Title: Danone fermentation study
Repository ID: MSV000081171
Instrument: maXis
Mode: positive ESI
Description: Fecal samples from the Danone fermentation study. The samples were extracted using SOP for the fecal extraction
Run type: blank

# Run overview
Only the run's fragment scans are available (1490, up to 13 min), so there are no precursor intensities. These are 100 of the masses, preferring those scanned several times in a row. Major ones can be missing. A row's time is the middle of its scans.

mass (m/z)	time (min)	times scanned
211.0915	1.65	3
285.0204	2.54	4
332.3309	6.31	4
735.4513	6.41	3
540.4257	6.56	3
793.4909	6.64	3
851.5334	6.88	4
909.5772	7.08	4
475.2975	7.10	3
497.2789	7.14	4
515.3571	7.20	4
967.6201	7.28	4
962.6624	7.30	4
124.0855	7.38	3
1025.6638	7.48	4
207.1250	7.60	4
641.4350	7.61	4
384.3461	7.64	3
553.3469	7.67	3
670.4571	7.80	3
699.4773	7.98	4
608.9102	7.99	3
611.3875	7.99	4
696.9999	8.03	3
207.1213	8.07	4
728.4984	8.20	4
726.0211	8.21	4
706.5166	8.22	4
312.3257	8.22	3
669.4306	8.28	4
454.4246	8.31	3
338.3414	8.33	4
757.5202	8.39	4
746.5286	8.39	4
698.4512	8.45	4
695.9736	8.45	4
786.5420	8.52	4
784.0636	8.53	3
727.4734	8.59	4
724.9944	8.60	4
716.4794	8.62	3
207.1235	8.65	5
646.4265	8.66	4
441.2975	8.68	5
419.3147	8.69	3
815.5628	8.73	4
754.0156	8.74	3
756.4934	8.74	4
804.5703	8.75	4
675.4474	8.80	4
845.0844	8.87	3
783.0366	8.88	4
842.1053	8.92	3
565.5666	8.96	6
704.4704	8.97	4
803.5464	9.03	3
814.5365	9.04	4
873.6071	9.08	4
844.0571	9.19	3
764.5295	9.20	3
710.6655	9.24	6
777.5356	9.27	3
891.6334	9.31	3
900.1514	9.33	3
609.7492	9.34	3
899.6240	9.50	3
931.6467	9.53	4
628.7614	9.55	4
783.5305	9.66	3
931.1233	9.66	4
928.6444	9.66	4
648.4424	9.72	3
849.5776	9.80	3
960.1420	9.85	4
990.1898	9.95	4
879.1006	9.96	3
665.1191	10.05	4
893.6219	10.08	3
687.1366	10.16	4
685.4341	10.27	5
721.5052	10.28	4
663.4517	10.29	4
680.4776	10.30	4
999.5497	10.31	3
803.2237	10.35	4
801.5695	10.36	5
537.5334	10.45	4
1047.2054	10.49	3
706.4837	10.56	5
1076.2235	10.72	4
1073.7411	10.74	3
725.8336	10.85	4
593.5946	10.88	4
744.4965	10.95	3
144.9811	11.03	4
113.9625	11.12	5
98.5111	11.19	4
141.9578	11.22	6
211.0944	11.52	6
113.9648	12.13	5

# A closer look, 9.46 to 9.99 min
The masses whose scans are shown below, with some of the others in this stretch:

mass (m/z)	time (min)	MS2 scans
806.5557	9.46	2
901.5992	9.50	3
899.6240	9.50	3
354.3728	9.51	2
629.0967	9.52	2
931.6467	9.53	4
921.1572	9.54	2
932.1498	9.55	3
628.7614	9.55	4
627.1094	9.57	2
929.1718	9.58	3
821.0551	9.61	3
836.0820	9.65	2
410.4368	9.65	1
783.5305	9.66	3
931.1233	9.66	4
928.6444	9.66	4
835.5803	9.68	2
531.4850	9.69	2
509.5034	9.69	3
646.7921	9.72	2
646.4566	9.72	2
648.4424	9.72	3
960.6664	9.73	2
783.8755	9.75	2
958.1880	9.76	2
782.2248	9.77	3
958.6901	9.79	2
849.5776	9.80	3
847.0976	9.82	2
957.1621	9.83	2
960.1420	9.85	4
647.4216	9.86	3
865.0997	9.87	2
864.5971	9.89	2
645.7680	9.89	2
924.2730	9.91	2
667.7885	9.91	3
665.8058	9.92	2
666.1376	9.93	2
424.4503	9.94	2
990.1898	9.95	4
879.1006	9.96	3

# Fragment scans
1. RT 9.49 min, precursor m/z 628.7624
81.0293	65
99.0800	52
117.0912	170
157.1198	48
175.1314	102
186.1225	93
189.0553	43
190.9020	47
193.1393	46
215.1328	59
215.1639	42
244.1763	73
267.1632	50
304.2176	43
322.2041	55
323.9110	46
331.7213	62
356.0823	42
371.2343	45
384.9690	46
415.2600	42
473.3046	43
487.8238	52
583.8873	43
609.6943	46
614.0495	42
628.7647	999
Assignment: Likely inorganic or metal-containing ion. This scan alone may not settle the call. Estimated probability 0.78.

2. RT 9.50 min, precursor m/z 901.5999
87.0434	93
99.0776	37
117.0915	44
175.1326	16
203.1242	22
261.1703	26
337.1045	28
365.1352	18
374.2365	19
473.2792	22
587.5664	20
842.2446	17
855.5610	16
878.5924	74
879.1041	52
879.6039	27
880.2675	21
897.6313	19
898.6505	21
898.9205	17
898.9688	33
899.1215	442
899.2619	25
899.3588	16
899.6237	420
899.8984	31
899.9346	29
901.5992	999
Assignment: Low-mass fragments fit 117.0915 C6H13O2+, 87.0434 C4H7O2+. Formula: undetermined. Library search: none.

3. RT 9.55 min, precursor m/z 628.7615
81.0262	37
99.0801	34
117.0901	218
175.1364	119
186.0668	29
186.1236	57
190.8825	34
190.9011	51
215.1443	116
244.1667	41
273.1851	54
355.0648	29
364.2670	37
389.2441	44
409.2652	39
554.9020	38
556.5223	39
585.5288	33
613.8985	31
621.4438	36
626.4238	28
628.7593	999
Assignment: Likely inorganic or metal-containing ion. This scan alone may not settle the call. Estimated probability 0.78.

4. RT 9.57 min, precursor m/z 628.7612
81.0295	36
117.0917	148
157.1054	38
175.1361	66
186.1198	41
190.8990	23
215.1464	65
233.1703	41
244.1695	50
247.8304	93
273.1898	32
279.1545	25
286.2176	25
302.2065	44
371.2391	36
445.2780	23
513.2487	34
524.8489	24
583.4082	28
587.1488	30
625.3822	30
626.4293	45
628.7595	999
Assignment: Likely inorganic or metal-containing ion. This scan alone may not settle the call. Estimated probability 0.77.

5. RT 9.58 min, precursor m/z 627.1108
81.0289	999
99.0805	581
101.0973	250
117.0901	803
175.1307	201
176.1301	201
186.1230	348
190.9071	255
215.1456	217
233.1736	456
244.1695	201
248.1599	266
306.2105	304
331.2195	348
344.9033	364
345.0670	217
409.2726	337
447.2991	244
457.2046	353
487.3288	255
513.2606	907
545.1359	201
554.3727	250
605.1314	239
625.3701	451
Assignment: Tentative composition C20H29N4O15P2+. Estimated probability 0.58.
Possible structures for C20H28N4O15P2 [M+H]+ (probability):
Cc1cn(C2CC(O)C(COP(=O)(O)OC3CC(n4cc(C)c(=O)[nH]c4=O)OC3COP(=O)(O)O)O2)c(=O)[nH]c1=O (21%)
Cc1cn(C2CC(OP(=O)(O)O)C(COP(=O)(O)OC3CC(n4cc(C)c(=O)[nH]c4=O)OC3CO)O2)c(=O)[nH]c1=O (11%)
Cc1cn(C2CC(O)C(COP(=O)(O)OC3OC(n4cc(C)c(=O)[nH]c4=O)CC3COP(=O)(O)O)O2)c(=O)[nH]c1=O (5%)
none of these (63%)
Peak assignments:
248.1599: C10H22N3O4+
233.1736: C12H25O4+
186.1230: C8H16N3O2+
117.0901: C6H13O2+
99.0805: C6H11O+

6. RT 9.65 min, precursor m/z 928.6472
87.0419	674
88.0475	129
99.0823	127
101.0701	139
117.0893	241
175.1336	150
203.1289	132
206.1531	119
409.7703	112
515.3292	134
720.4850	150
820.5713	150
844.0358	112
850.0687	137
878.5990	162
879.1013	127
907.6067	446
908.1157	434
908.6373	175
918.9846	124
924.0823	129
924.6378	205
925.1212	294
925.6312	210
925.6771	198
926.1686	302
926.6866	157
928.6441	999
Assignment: Neutral losses: HF to 908.6373. Low-mass fragments fit 101.0701 C4H9N2O+. Formula: undetermined. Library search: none.

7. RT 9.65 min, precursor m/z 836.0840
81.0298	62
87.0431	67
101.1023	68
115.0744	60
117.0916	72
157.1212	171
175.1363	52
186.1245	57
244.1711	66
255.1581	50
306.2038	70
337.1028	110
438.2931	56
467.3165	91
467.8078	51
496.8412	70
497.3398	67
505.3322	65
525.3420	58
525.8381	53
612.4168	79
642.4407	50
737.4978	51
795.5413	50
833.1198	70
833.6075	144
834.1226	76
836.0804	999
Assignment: Low-mass fragments fit 117.0916 C6H13O2+, 87.0431 C4H7O2+. Formula: undetermined. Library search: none.

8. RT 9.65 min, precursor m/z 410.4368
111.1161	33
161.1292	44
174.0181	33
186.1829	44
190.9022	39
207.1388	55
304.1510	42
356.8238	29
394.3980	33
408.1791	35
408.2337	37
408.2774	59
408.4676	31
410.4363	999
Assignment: Tentative composition C27H56NO+. This scan alone may not settle the call.

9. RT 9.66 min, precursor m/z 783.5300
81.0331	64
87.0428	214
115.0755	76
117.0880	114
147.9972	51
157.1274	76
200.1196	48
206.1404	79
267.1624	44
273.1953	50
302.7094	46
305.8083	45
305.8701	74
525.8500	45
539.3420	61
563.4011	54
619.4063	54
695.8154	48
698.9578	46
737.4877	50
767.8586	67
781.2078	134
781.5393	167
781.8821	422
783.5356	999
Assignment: Neutral losses: C2H6O to 737.4877. Low-mass fragments fit 115.0755 C6H11O2+. Formula: undetermined. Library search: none.

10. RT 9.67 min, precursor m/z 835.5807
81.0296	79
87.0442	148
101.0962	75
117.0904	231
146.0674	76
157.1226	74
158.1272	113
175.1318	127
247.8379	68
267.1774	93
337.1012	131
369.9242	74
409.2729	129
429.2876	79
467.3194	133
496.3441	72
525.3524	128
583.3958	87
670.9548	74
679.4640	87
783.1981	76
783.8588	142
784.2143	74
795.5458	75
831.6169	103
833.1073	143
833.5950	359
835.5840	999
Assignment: Low-mass fragments fit 157.1226 C9H17O2+, 101.0962 C6H13O+, 87.0442 C4H7O2+. Formula: undetermined. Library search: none.

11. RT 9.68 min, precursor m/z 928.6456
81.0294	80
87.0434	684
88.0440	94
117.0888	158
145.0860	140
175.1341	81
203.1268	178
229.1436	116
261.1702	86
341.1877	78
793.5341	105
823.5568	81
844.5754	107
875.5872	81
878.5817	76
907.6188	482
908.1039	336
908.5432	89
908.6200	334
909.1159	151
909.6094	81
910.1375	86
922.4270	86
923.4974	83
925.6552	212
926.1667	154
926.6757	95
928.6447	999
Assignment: Low-mass fragments fit 145.0860 C7H13O3+, 87.0434 C4H7O2+. Formula: undetermined. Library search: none.

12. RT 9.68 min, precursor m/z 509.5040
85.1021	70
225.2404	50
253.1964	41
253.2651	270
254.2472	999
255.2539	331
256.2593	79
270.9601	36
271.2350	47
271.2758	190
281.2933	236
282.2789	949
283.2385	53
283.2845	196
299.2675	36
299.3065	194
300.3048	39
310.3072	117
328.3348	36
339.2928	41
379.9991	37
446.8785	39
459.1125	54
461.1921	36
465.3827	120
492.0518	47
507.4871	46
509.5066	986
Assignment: Likely formula C32H64N2O2 ([M+H]+, ion C32H65N2O2+). Estimated probability 0.91.
Possible structures for C32H64N2O2 [M+H]+ (probability):
N-[2-(tetradecanoylamino)ethyl]hexadecanamide, CCCCCCCCCCCCCCCC(=O)NCCNC(=O)CCCCCCCCCCCCC (50%)
none of these (50%)
Peak assignments:
509.5066: C32H65N2O2+ (precursor)
299.3065: C18H39N2O+
283.2385: C16H31N2O2+
282.2789: C18H36NO+
281.2933: C18H37N2+
254.2472: C16H32NO+

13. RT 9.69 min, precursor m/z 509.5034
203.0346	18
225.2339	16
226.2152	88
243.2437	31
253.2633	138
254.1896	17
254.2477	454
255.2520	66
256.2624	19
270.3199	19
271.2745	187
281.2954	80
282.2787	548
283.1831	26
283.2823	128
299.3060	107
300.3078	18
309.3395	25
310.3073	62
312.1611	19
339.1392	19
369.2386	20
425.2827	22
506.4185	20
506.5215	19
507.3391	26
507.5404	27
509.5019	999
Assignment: Likely formula C32H64N2O2 ([M+H]+, ion C32H65N2O2+). Estimated probability 0.93.
Possible structures for C32H64N2O2 [M+H]+ (probability):
N-[2-(tetradecanoylamino)ethyl]hexadecanamide, CCCCCCCCCCCCCCCC(=O)NCCNC(=O)CCCCCCCCCCCCC (50%)
none of these (50%)
Peak assignments:
509.5019: C32H65N2O2+ (precursor)
299.3060: C18H39N2O+
282.2787: C18H36NO+
281.2954: C18H37N2+
271.2745: C16H35N2O+
254.2477: C16H32NO+
253.2633: C16H33N2+
243.2437: C14H31N2O+
226.2152: C14H28NO+

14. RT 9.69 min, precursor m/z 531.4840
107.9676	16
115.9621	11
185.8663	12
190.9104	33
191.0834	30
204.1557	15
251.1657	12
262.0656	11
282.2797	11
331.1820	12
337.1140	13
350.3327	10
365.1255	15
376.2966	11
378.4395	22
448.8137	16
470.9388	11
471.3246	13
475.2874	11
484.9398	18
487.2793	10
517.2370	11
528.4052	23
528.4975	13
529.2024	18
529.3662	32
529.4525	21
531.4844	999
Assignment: Elutes with scan 12, and the two masses fit one molecule, C32H64N2O2, as [M+H]+ there and [M+Na]+ here. That would make the ion C32H64N2NaO2+.

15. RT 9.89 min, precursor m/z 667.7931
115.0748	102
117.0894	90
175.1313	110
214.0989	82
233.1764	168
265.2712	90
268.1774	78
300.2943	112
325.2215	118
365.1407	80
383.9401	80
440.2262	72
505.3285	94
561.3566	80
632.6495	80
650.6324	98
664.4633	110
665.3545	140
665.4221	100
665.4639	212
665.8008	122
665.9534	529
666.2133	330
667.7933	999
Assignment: Likely inorganic or metal-containing ion. This scan alone may not settle the call. Estimated probability 0.75.

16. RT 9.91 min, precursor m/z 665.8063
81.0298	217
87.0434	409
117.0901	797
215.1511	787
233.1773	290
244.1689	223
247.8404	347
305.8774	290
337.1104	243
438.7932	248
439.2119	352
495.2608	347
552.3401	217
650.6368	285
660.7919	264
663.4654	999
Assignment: Likely inorganic or metal-containing ion. This scan alone may not settle the call. Estimated probability 0.77.

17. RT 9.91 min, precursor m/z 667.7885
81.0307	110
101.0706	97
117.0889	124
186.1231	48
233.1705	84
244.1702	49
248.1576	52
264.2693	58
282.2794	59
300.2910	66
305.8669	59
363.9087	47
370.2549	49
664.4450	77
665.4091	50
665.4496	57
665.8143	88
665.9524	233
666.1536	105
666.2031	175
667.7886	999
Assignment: Likely inorganic or metal-containing ion. This scan alone may not settle the call. Estimated probability 0.70.

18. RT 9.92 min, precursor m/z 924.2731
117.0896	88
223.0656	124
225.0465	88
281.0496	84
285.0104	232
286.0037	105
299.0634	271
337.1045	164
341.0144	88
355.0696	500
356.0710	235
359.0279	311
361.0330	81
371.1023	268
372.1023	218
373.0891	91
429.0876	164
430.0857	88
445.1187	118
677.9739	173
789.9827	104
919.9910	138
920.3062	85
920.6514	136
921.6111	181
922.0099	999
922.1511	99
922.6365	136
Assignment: Likely siloxane background ion. Estimated probability 0.95.

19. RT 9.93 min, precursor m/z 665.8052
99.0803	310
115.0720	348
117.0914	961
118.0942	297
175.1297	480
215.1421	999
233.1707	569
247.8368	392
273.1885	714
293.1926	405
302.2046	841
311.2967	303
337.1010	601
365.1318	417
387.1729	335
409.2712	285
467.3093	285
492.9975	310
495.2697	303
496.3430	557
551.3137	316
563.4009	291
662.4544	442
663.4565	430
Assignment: Likely inorganic or metal-containing ion. This scan alone may not settle the call. Estimated probability 0.78.

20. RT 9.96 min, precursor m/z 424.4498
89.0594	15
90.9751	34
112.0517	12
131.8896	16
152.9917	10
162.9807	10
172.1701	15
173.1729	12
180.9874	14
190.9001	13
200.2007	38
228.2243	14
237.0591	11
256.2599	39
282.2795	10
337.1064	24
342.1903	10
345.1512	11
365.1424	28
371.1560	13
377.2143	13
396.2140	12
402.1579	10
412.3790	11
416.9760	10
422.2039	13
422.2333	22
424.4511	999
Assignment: Tentative composition C28H58NO+. This scan alone may not settle the call.

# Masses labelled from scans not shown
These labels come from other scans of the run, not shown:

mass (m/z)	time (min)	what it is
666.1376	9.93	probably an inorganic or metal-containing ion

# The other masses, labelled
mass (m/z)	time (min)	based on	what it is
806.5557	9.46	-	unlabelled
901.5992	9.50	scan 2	unlabelled
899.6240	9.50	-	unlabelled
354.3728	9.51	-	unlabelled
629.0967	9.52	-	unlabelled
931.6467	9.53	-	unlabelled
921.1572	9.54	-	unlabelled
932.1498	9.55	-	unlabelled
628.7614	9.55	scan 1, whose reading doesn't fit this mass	unlabelled
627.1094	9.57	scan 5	tentatively C20H29N4O15P2+
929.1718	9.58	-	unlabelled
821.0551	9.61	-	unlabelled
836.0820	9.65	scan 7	unlabelled
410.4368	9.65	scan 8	tentatively C27H56NO+
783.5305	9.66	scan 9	unlabelled
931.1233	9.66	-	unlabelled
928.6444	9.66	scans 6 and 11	unlabelled
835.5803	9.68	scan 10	unlabelled
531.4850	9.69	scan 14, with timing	probably [M+Na]+ of the molecule that gives 509.5034 (C32H64N2O2)
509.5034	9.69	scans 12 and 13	probably C32H64N2O2 [M+H]+
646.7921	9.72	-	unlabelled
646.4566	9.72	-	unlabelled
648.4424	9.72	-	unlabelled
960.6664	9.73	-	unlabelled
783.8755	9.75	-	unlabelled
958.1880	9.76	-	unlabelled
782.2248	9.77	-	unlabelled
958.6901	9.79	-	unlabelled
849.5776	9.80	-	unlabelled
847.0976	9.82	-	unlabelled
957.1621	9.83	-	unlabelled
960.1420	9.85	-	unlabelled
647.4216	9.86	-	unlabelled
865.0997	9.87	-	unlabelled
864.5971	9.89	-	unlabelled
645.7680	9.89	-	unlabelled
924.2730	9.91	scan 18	probably a siloxane background ion
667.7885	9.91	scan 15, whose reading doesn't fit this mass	unlabelled
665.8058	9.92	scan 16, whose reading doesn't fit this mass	unlabelled
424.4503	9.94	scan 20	tentatively C28H58NO+
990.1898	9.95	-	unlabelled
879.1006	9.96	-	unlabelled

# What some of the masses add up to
- At 9.69 min, 2 masses probably come from one molecule, C32H64N2O2: 509.5034 [M+H]+ and 531.4850 [M+Na]+.